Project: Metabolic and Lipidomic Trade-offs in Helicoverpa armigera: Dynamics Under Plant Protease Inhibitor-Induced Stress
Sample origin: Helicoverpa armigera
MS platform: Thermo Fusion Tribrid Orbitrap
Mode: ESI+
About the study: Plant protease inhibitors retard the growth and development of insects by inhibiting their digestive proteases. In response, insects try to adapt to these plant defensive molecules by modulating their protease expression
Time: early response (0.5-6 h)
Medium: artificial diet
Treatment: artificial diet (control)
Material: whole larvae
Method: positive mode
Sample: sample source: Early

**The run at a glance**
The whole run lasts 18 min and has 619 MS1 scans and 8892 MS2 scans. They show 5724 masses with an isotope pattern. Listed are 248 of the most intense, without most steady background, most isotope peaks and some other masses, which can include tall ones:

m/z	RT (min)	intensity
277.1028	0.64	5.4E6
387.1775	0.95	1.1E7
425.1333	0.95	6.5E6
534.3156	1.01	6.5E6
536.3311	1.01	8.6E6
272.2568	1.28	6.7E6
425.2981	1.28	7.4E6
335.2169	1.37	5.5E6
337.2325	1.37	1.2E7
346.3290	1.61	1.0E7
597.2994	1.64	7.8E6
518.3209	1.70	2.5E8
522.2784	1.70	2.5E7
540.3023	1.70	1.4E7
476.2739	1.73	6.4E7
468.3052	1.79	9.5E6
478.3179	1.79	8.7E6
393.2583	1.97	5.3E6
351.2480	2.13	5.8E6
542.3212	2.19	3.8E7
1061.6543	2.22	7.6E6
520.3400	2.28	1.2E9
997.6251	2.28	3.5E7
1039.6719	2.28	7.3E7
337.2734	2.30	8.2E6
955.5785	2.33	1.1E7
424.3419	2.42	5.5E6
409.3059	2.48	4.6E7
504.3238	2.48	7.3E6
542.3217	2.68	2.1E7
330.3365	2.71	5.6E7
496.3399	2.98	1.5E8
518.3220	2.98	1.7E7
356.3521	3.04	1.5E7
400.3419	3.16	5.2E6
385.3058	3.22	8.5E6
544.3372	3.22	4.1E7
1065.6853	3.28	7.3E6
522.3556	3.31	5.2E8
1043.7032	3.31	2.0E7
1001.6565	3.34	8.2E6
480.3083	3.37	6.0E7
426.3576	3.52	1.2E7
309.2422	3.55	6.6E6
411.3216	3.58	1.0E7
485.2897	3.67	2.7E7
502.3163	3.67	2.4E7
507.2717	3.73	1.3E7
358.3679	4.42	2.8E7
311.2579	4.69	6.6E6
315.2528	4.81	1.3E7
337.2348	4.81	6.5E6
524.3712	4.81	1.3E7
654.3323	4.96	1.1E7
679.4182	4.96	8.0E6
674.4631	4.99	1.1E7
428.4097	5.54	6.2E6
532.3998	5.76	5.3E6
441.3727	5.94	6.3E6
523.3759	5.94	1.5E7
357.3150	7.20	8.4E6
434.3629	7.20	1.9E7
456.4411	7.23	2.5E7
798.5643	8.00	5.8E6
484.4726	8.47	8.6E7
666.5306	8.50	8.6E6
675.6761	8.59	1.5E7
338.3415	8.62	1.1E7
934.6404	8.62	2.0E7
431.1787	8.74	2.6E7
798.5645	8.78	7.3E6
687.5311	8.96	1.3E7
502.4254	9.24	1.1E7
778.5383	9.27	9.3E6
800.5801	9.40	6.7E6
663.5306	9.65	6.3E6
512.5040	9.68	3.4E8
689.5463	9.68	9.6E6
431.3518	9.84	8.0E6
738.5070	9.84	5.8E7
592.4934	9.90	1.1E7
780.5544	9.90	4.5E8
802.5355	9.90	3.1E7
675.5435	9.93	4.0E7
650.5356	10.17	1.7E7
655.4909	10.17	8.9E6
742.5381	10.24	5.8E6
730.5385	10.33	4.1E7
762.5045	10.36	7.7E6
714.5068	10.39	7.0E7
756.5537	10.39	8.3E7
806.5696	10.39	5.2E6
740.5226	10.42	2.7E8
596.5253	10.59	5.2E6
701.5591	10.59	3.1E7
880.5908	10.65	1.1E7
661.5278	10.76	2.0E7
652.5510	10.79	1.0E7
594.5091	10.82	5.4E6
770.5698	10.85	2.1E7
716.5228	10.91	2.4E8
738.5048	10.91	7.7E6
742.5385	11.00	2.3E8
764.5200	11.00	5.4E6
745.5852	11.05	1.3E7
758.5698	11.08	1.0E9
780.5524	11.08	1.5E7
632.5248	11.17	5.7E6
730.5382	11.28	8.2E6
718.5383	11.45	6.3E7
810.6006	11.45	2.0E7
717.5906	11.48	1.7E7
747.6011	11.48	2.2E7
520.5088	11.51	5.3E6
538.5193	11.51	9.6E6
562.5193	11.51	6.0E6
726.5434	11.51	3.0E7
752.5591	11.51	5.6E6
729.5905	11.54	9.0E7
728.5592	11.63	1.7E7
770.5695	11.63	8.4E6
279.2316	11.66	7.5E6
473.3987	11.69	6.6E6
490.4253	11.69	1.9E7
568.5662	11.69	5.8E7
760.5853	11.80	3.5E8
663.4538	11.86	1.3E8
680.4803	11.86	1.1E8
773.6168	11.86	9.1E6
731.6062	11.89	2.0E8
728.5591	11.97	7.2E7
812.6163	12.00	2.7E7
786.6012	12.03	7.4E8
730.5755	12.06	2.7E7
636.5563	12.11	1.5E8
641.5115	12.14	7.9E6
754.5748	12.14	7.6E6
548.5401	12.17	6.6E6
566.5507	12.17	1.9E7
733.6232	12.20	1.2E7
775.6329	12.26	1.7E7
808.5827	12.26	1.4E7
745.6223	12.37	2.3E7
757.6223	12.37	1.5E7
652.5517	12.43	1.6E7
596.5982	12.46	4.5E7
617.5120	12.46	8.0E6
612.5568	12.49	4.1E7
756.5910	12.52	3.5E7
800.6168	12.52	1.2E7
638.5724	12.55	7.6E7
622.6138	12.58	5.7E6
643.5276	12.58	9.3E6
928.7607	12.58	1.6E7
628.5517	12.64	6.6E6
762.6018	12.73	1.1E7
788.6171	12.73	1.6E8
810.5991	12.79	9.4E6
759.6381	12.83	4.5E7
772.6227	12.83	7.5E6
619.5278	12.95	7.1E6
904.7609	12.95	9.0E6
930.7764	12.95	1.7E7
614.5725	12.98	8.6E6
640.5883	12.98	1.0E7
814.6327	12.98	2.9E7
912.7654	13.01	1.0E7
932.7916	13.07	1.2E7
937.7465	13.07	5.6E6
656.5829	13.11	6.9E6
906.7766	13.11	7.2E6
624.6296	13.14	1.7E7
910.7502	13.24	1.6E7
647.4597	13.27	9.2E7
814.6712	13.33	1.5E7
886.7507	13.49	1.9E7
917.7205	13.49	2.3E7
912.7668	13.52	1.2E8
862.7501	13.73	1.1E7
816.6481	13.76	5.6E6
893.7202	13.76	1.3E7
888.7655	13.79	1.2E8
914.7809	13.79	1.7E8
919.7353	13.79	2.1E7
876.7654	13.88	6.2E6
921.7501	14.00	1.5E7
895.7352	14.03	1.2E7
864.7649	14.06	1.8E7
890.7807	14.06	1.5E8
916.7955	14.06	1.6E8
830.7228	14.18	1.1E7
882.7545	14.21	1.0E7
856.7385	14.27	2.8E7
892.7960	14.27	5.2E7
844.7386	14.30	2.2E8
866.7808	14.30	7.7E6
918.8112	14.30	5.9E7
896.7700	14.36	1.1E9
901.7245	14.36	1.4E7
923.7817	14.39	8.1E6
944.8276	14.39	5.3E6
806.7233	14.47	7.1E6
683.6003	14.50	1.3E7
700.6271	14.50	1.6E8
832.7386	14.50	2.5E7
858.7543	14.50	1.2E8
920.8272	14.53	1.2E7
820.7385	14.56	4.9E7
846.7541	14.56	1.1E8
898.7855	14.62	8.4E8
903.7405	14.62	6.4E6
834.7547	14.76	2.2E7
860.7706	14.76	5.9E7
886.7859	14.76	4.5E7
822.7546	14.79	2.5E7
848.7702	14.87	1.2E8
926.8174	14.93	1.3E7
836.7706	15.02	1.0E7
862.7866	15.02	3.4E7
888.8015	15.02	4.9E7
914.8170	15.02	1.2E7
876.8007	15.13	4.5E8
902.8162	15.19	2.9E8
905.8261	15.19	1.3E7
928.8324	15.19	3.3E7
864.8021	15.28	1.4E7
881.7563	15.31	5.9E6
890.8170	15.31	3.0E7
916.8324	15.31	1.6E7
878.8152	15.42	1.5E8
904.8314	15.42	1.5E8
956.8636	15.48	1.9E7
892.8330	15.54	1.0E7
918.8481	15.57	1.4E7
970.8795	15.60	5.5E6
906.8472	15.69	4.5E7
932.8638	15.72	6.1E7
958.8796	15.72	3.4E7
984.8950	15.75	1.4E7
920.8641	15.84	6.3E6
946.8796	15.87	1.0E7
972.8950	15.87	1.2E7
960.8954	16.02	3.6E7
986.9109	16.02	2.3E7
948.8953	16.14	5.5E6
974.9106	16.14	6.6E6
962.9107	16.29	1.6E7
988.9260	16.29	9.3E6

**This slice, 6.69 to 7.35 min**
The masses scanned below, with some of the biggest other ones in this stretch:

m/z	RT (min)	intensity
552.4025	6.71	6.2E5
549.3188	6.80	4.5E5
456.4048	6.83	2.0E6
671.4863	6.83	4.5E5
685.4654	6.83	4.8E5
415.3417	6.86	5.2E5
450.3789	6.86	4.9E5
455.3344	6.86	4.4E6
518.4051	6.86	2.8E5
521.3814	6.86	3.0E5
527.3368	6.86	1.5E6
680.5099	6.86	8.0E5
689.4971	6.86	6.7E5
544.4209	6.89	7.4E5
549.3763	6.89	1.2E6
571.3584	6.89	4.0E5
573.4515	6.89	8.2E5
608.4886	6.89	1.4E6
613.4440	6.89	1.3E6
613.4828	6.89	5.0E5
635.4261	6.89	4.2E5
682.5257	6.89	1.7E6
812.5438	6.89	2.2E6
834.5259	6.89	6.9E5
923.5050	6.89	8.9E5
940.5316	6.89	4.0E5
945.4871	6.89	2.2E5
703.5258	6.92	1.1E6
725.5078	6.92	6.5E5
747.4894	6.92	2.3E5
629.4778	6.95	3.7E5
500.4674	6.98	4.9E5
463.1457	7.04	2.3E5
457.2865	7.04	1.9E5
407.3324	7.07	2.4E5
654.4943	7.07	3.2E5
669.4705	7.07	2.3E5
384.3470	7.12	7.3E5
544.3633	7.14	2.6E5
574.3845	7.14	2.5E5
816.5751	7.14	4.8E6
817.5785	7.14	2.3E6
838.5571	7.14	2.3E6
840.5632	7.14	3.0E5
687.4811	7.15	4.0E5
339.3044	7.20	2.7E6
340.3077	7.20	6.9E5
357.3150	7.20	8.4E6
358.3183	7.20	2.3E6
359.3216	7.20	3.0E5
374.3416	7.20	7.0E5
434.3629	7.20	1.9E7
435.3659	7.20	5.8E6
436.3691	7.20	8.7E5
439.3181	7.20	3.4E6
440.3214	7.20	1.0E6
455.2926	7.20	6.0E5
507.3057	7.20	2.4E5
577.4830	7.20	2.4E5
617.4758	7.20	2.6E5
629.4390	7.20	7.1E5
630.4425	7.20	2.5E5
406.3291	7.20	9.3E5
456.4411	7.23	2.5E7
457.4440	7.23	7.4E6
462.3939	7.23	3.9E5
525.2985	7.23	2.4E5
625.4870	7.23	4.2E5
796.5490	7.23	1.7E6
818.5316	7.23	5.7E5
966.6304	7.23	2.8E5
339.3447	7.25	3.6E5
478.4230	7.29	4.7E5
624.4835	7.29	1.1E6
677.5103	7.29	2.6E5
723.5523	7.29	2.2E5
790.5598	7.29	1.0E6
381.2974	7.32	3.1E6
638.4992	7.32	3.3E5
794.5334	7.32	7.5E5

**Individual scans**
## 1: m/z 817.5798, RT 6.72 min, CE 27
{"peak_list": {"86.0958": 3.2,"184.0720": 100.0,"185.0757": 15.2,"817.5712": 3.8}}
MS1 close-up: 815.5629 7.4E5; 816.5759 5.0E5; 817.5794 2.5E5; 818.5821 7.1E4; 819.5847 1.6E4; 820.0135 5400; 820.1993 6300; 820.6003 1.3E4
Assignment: Likely the lipid PC 36:3;O2 (C44H82NO10P, [M+H]+). The selected precursor is its M+1 isotope peak. Estimated probability 0.74.

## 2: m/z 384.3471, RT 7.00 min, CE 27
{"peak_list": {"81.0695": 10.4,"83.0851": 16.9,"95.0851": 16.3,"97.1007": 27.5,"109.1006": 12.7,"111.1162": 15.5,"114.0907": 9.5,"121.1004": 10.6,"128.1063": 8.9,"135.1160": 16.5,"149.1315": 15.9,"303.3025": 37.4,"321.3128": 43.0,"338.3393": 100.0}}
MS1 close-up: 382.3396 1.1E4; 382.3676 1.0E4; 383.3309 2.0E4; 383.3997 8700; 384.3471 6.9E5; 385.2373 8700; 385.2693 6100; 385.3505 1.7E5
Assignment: C23H46NO3+; most likely C23H45NO3 as [M+H]+. No structure assigned. Estimated probability 0.98.
Peaks:
  81.0695 C6H9+
  83.0851 C6H11+
  95.0851 C7H11+
  97.1007 C7H13+
  109.1006 C8H13+
  111.1162 C8H15+
  114.0907 C6H12NO+
  121.1004 C9H13+
  128.1063 C7H14NO+
  135.1160 C10H15+
  149.1315 C11H17+
  303.3025 C22H39+
  321.3128 C22H41O+
  338.3393 C22H44NO+
Candidates for C23H45NO3 [M+H]+, with the chance of each:
  23-amino-23-oxotricosanoic acid, NC(=O)CCCCCCCCCCCCCCCCCCCCCC(=O)O, p=0.14
  none of these, p=0.86

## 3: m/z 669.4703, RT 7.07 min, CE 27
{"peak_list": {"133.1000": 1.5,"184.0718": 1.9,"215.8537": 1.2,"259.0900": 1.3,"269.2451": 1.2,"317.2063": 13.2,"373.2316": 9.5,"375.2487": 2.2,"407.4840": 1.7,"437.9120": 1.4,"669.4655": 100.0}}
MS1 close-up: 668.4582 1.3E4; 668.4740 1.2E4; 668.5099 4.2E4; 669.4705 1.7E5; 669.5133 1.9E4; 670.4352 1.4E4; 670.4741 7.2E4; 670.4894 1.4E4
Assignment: Ranked ion formulas (unconfirmed): C39H66NaO7+ 0.58. If right, neutral C39H66O7, [M+Na]+. Under C39H66NaO7+: assigned ions: 375.2487 C21H36NaO4+, 373.2316 C21H34NaO4+, 317.2063 C18H30NaO3+, 269.2451 C17H33O2+, 133.1000 C10H13+.

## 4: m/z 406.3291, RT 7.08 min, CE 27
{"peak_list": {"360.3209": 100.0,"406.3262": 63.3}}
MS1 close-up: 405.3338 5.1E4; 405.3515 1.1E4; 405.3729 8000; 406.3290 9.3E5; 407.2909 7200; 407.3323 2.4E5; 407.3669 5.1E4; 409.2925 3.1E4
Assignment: C23H45NNaO3+; most likely C23H45NO3 as [M+Na]+. No structure assigned. This ion alone may not settle the call. Estimated probability 0.86.
Peaks:
  360.3209 C22H43NNaO+
  406.3262 C23H45NNaO3+ precursor

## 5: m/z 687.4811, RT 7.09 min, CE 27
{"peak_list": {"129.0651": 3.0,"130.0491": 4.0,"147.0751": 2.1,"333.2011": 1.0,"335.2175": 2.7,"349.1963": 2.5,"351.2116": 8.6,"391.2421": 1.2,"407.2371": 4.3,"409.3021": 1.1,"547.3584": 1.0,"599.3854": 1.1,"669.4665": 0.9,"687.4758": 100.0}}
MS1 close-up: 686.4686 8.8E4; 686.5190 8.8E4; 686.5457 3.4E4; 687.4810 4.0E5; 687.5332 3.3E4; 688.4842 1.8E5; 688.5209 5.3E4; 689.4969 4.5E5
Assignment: Mass differences fit H2O to 669.4665. Fragments with one fitting formula: 147.0751 C5H11N2O3+, 130.0491 C5H8NO3+, 129.0651 C5H9N2O2+.

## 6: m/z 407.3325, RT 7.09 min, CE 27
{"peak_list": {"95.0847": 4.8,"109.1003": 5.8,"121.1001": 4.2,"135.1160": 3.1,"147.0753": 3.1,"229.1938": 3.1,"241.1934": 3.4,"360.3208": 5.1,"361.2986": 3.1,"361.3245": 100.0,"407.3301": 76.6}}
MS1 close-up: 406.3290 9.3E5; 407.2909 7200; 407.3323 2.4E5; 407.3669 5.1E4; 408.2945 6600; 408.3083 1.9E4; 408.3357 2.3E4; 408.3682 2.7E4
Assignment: Mass differences fit CH2O2 to 361.3245. Fragments with one fitting formula: 109.1003 C8H13+.

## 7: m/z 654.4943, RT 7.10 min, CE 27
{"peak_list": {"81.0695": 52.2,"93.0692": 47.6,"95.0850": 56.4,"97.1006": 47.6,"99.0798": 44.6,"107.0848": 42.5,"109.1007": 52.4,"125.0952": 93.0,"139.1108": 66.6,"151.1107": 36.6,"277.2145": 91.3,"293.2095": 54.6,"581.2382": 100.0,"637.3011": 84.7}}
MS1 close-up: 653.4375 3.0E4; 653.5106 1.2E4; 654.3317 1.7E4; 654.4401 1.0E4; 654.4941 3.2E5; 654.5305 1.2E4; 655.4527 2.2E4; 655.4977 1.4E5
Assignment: Fragments with one fitting formula: 151.1107 C10H15O+, 139.1108 C9H15O+, 125.0952 C8H13O+, 109.1007 C8H13+, 107.0848 C8H11+, 99.0798 C6H11O+, 97.1006 C7H13+, 95.0850 C7H11+, 93.0692 C7H9+, 81.0695 C6H9+.

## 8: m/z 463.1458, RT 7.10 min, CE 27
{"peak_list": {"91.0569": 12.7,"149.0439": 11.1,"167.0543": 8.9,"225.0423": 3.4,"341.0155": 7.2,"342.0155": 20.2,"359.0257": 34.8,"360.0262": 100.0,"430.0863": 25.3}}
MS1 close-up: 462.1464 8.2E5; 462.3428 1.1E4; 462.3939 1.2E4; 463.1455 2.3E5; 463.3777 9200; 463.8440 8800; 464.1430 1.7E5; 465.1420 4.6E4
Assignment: Reads as siloxane background ion. A better scan would help confirm this. Estimated probability 0.93.

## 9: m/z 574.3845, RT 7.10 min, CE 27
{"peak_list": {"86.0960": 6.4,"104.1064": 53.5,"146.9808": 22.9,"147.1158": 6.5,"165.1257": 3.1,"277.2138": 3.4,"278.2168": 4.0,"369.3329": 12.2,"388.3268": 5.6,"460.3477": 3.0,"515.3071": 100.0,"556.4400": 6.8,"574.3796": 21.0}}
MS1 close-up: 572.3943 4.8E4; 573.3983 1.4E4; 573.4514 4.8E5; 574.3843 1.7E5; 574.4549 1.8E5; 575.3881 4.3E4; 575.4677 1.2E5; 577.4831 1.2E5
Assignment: C28H58NNaO7P+; most likely C28H58NO7P as [M+Na]+. No structure assigned. Estimated probability 0.79. Class: Glycerophospholipids. A better scan would help confirm this. The spectrum may be mixed.
Peaks:
  86.0960 C5H12N+
  104.1064 C5H14NO+
  146.9808 C2H5NaO4P+
  147.1158 C11H15+
  369.3329 C23H45O3+
  515.3071 C25H49NaO7P+
  574.3796 C28H58NNaO7P+ precursor
Candidates for C28H58NO7P [M+Na]+, with the chance of each:
  CC(C)CCCCCCCCCCCCCC(C)CC(=O)OCC(O)COP(=O)([O-])OCC[N+](C)(C)C, p=0.18
  CCCCCCCCCCCCCCCCOC(C)(C)C(COP(=O)([O-])OCC[N+](C)(C)C)OC(C)=O, p=0.06
  none of these, p=0.76

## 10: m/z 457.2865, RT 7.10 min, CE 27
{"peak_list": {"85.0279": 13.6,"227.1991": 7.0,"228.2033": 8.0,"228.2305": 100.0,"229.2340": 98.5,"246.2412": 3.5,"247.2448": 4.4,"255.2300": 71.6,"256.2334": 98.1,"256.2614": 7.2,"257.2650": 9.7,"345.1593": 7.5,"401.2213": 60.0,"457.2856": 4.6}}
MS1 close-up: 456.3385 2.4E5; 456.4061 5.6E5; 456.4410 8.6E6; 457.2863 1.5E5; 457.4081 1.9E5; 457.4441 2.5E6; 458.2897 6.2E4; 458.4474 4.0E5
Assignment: Mass differences fit C4H8 to 401.2213. Fragments with one fitting formula: 85.0279 C4H5O2+. The spectrum may be mixed.

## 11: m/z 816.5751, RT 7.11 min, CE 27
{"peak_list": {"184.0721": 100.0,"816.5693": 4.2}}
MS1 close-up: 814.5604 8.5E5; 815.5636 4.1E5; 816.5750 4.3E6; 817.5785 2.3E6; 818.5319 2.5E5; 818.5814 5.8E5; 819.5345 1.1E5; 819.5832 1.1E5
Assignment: Likely the lipid PC 36:3;O2 (C44H82NO10P, [M+H]+). Estimated probability 0.88.
Peaks:
  184.0721 C5H15NO4P+
  816.5693 C44H83NO10P+ precursor

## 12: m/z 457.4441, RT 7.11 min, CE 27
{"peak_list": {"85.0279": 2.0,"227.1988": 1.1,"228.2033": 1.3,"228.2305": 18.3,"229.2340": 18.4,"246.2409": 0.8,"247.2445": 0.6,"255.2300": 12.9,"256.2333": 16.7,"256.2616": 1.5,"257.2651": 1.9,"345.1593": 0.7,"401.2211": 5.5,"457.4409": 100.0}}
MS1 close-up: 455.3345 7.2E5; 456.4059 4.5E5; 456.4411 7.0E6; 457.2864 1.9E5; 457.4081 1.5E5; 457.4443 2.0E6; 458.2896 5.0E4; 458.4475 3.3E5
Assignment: Ion formula probably C28H58NO3+. The selected precursor is its M+1 isotope peak.

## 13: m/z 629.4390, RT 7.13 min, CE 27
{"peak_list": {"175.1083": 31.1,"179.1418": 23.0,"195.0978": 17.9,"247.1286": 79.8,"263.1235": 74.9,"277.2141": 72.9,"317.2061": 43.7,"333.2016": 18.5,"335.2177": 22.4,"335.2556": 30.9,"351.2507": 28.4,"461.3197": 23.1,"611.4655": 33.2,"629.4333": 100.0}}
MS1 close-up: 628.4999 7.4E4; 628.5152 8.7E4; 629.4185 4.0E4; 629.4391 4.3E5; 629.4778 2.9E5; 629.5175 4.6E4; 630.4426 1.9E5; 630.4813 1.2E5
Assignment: Unknown. The spectrum may be mixed.

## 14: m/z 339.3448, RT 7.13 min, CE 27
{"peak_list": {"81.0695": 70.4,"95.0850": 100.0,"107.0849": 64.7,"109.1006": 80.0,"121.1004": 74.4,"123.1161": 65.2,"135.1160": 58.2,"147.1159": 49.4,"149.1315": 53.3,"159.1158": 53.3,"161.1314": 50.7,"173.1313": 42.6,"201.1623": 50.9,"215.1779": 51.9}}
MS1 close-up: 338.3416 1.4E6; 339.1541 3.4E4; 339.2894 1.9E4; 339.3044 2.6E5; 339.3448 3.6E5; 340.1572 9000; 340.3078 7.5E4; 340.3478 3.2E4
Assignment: The ion is C22H44NO+. Estimated probability 0.98. Class: Fatty Acyls. The selected precursor is its M+1 isotope peak.

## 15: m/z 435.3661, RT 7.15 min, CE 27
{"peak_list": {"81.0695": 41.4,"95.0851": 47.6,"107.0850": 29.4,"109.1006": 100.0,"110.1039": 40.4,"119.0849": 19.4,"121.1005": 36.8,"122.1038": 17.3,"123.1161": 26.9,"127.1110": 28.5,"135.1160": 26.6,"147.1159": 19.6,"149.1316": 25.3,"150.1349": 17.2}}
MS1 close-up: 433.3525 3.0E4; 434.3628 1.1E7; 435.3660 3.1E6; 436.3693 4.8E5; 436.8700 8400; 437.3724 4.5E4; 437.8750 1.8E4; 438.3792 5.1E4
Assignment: C27H48NO3+; most likely C27H44O3 as [M+NH4]+. No structure assigned. The selected precursor is its M+1 isotope peak. Estimated probability 0.88.

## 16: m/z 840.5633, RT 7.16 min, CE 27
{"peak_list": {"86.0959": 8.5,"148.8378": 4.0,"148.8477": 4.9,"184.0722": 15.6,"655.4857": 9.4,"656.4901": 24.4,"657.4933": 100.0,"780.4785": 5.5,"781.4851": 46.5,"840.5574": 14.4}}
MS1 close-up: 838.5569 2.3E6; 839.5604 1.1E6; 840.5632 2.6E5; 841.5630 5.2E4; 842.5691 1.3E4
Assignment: Mass differences fit C3H9N to 781.4851. Fragments with one fitting formula: 86.0959 C5H12N+.

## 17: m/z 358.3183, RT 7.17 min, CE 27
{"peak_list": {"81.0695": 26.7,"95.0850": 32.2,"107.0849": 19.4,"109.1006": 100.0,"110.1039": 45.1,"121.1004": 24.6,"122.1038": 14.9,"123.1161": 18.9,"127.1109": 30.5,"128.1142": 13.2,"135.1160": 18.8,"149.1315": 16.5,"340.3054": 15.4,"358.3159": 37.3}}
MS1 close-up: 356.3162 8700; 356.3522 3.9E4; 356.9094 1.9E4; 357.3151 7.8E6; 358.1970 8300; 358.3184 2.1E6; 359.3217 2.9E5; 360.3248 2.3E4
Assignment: The ion is C25H41O+. The selected precursor is its M+1 isotope peak. Estimated probability 0.97.

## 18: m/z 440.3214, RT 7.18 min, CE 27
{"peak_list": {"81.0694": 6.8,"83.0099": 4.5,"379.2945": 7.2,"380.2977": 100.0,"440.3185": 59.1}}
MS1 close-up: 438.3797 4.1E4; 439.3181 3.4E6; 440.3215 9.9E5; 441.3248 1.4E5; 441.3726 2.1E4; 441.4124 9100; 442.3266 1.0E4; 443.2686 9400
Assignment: The ion is C27H44NaO3+. The selected precursor is its M+1 isotope peak.

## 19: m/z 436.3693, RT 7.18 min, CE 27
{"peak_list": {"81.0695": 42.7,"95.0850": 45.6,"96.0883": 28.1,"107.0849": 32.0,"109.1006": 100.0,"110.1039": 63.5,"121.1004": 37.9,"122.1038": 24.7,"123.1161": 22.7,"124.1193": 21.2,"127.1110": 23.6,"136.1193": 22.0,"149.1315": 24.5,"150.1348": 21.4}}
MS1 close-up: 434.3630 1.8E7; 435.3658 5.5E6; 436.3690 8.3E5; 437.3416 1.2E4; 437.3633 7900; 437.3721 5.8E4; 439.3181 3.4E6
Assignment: Fragments with one fitting formula: 149.1315 C11H17+, 127.1110 C8H15O+, 123.1161 C9H15+, 121.1004 C9H13+, 109.1006 C8H13+, 107.0849 C8H11+, 95.0850 C7H11+, 81.0695 C6H9+.

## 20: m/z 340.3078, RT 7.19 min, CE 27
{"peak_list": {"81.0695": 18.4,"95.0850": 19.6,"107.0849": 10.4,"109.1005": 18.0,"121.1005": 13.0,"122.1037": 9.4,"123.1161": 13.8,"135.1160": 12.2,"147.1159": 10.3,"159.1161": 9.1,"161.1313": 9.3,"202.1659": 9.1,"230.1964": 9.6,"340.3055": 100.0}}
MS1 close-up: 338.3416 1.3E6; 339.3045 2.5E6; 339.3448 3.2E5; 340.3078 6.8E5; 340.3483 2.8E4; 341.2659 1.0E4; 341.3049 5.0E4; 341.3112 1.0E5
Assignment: Ion formula probably C25H39+. The selected precursor is its M+1 isotope peak. Estimated probability 0.77.

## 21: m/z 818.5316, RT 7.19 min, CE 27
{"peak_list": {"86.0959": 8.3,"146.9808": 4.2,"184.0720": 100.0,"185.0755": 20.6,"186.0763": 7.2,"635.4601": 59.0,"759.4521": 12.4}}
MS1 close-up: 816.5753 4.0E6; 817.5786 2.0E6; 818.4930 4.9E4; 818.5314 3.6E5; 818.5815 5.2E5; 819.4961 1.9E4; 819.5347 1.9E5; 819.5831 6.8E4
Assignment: Ion formula probably C44H78NNaO9P+. Estimated probability 0.83. The spectrum may be mixed.
Peaks:
  86.0959 C5H12N+
  146.9808 C2H5NaO4P+
  759.4521 C41H69NaO9P+

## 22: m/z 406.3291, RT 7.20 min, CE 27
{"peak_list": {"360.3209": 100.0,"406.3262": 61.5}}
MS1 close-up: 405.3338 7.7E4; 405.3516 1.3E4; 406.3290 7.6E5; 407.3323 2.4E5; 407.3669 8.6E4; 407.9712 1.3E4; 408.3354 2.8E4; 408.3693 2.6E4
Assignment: C23H45NNaO3+; most likely C23H45NO3 as [M+Na]+. No structure assigned. This ion alone may not settle the call. Estimated probability 0.86.
Peaks:
  360.3209 C22H43NNaO+
  406.3262 C23H45NNaO3+ precursor

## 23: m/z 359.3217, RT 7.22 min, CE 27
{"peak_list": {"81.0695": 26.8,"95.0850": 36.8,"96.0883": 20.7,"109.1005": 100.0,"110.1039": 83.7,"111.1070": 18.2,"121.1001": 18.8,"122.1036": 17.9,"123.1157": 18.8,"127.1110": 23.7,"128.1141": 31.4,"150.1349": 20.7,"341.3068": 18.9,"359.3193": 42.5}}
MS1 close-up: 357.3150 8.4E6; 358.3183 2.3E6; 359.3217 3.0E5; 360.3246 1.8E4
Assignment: Ion formula probably C25H41O+. The selected precursor is its M+2 isotope peak. Estimated probability 0.73.

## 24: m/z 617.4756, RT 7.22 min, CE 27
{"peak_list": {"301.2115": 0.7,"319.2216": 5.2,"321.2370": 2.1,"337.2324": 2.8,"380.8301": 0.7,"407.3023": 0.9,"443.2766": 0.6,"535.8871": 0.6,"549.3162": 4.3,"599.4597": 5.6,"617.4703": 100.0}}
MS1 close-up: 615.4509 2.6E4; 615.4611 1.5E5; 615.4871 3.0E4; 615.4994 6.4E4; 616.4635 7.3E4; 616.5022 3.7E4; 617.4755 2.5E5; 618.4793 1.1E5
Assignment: Ion formula probably C36H66NaO6+. Estimated probability 0.58.
Peaks:
  301.2115 C18H30NaO2+
  319.2216 C18H32NaO3+
  321.2370 C18H34NaO3+
  337.2324 C18H34NaO4+
  599.4597 C36H64NaO5+
  617.4703 C36H66NaO6+ precursor

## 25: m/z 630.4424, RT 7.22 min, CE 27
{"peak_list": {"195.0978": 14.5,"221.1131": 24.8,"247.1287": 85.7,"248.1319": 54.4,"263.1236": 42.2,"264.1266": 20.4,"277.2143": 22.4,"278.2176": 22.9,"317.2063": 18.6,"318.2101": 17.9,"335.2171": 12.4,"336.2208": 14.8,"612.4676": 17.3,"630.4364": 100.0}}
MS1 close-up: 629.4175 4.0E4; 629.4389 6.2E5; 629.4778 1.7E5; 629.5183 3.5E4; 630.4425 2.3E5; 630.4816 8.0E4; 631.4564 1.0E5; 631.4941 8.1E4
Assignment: Unassigned.

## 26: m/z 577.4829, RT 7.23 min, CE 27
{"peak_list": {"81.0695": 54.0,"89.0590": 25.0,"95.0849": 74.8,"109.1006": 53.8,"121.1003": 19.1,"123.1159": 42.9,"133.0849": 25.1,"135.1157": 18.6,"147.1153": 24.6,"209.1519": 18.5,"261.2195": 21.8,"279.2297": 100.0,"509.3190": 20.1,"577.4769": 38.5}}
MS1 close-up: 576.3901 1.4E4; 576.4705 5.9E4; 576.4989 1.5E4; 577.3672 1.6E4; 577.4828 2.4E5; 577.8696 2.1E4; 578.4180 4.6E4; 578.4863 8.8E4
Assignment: Ion formula probably C36H65O5+. Estimated probability 0.90.
Peaks:
  81.0695 C6H9+
  95.0849 C7H11+
  109.1006 C8H13+
  121.1003 C9H13+
  123.1159 C9H15+
  135.1157 C10H15+
  147.1153 C11H15+
  209.1519 C13H21O2+
  261.2195 C18H29O+
  279.2297 C18H31O2+
  577.4769 C36H65O5+ precursor

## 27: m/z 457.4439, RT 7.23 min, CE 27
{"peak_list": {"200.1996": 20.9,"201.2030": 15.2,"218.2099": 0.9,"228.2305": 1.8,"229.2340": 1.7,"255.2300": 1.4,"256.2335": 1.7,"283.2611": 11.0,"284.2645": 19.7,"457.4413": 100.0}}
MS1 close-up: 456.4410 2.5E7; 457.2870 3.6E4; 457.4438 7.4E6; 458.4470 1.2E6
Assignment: Ion formula probably C28H58NO3+. The selected precursor is its M+1 isotope peak.

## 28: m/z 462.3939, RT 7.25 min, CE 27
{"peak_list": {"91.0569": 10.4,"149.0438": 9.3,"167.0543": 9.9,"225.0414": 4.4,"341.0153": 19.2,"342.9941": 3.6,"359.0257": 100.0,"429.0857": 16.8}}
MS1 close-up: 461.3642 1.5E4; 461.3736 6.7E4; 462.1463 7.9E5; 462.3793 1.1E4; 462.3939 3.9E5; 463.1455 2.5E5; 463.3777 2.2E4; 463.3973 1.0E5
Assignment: Reads as siloxane background ion. Estimated probability 0.95. The spectrum may be mixed.

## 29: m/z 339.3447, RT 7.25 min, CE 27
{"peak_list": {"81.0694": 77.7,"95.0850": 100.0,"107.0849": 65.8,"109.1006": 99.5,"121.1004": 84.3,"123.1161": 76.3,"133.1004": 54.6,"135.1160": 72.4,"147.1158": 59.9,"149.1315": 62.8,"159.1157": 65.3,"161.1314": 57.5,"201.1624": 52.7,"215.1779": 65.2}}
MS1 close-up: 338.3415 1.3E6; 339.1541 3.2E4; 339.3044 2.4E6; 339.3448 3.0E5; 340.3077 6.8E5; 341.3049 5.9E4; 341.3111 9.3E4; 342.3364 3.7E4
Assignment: The ion is C22H44NO+. Estimated probability 0.96. Class: Fatty Acyls. The selected precursor is its M+1 isotope peak. The spectrum may be mixed.

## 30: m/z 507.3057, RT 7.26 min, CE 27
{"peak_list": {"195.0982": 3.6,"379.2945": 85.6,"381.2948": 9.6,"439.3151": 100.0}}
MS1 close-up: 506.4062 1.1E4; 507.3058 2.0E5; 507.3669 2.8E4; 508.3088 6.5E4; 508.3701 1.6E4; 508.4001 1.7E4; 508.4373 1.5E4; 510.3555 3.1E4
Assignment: Ranked ion formulas (unconfirmed): C23H49NaO8P+ 0.63; C27H43N2O7+ 0.26. If right, neutral C23H49O8P, [M+Na]+. Under C23H49NaO8P+: fragment formulas: 439.3151 C22H48O6P+, 381.2948 C21H42NaO4+, 379.2945 C20H44O4P+.

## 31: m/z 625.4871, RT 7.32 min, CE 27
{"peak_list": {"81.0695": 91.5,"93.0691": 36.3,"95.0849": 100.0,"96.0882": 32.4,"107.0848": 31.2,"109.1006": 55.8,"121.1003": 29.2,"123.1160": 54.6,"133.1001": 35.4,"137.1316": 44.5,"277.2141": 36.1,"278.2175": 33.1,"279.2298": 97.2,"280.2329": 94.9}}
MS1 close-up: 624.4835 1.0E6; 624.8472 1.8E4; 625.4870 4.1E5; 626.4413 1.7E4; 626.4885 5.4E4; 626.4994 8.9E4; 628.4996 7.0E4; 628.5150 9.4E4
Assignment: Fragments with one fitting formula: 137.1316 C10H17+, 133.1001 C10H13+, 123.1160 C9H15+, 121.1003 C9H13+, 109.1006 C8H13+, 107.0848 C8H11+, 95.0849 C7H11+, 93.0691 C7H9+, 81.0695 C6H9+.

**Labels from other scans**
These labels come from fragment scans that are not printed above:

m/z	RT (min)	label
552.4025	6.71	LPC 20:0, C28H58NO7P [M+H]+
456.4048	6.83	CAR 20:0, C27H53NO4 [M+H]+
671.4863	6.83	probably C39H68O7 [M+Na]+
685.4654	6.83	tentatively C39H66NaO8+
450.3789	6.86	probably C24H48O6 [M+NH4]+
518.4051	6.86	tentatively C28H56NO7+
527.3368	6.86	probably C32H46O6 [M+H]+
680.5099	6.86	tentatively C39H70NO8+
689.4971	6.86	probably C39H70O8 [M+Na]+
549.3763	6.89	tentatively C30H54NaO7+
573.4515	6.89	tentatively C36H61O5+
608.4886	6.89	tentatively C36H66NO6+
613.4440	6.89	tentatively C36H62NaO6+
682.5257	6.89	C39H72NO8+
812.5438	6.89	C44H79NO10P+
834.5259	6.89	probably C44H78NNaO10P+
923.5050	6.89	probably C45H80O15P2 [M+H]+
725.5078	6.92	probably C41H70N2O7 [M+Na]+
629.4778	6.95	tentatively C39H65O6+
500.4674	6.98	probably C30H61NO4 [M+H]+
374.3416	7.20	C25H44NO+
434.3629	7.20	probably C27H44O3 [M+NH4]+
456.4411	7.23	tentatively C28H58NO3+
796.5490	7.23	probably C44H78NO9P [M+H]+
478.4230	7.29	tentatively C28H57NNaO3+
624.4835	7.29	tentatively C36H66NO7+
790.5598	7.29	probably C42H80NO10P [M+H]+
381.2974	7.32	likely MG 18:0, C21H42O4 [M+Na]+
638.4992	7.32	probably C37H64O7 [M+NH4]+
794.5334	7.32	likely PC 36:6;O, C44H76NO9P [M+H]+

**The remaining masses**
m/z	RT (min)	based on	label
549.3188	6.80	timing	probably [M+Na]+ of the molecule that gives 527.3368 (C32H46O6)
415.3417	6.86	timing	probably [M+H-H2O]+ of the molecule that gives 450.3789 (C24H48O6)
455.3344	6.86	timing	probably [M+Na]+ of the molecule that gives 450.3789 (C24H48O6)
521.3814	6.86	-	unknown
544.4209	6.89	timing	probably [M+NH4]+ of the molecule that gives 549.3763 (tentatively C30H54O7)
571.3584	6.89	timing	probably [M+2Na-H]+ of the molecule that gives 549.3763 (tentatively C30H54O7)
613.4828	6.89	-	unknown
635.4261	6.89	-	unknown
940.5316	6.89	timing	probably [M+NH4]+ of the molecule that gives 923.5050 (C45H80O15P2)
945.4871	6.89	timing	probably [M+Na]+ of the molecule that gives 923.5050 (C45H80O15P2)
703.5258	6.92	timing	probably [M+H]+ of the molecule that gives 725.5078 (C41H70N2O7)
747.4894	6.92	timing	probably [M+2Na-H]+ of the molecule that gives 725.5078 (C41H70N2O7)
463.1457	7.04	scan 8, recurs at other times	probably a siloxane background ion (perhaps background, or a peak's tail)
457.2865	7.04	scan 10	unknown
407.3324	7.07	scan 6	unknown
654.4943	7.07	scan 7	unknown
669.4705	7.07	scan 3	unknown
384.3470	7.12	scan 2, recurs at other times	probably C23H45NO3 [M+H]+ (perhaps background, or a peak's tail)
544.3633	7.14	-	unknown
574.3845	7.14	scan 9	probably C28H58NO7P [M+Na]+ (the spectrum may be mixed)
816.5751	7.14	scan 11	likely PC 36:3;O2, C44H82NO10P [M+H]+
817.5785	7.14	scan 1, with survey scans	probably an isotope peak of 816.5751
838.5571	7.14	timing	probably [M+Na]+ of the molecule that gives 816.5751 (likely PC 36:3;O2)
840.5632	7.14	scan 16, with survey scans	probably an isotope peak of 838.5571
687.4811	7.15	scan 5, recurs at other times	unknown (perhaps background, or a peak's tail)
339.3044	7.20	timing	probably [M+H-H2O]+ of the molecule that gives 374.3416 (C25H40O)
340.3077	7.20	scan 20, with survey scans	probably an isotope peak of 339.3044
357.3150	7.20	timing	probably [M+H]+ of the molecule that gives 374.3416 (C25H40O)
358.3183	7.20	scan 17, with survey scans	probably an isotope peak of 357.3150
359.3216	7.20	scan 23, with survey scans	probably an isotope peak of 357.3150
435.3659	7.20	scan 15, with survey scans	probably an isotope peak of 434.3629
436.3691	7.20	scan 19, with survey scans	probably an isotope peak of 434.3629
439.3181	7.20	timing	probably [M+Na]+ of the molecule that gives 434.3629 (C27H44O3)
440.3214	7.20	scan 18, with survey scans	probably an isotope peak of 439.3181
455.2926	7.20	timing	probably [M+K]+ of the molecule that gives 434.3629 (C27H44O3)
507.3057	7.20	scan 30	unknown
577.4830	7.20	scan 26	tentatively C36H65O5+
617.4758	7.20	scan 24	tentatively C36H66NaO6+
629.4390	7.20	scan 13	unknown
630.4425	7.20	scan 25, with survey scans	probably an isotope peak of 629.4390
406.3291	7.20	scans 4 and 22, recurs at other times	probably C23H45NO3 [M+Na]+ (perhaps background, or a peak's tail)
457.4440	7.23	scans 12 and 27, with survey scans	probably an isotope peak of 456.4411
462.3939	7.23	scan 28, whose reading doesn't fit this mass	unknown
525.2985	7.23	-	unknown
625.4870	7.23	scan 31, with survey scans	probably an isotope peak of 624.4835
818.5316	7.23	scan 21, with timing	probably [M+Na]+ of the molecule that gives 796.5490 (C44H78NO9P)
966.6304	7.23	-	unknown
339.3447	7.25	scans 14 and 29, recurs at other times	perhaps an isotope peak of C22H44NO+ (perhaps background, or a peak's tail)
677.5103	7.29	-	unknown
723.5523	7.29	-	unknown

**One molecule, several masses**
- At 6.86 min, 2 masses probably come from one molecule, C32H46O6: 527.3368 [M+H]+ and 549.3188 [M+Na]+.
- At 6.86 min, 3 masses probably come from one molecule, C24H48O6: 450.3789 [M+NH4]+, 455.3344 [M+Na]+ and 415.3417 [M+H-H2O]+.
- At 6.89 min, 3 masses probably come from one molecule, C45H80O15P2: 923.5050 [M+H]+, 945.4871 [M+Na]+ and 940.5316 [M+NH4]+.
- At 6.89 min, 3 masses probably come from one molecule, C30H54O7: 549.3763 [M+Na]+, 544.4209 [M+NH4]+ and 571.3584 [M+2Na-H]+.
- At 6.92 min, 3 masses probably come from one molecule, C41H70N2O7: 725.5078 [M+Na]+, 703.5258 [M+H]+ and 747.4894 [M+2Na-H]+.
- At 7.14 min, 2 masses probably come from one molecule, likely PC 36:3;O2 (C44H82NO10P): 816.5751 [M+H]+ and 838.5571 [M+Na]+.
- At 7.20 min, 3 masses probably come from one molecule, C27H44O3: 434.3629 [M+NH4]+, 439.3181 [M+Na]+ and 455.2926 [M+K]+.
- At 7.20 min, 3 masses probably come from one molecule, C25H40O: 374.3416 [M+NH4]+, 357.3150 [M+H]+ and 339.3044 [M+H-H2O]+.
- At 7.23 min, 2 masses probably come from one molecule, C44H78NO9P: 796.5490 [M+H]+ and 818.5316 [M+Na]+.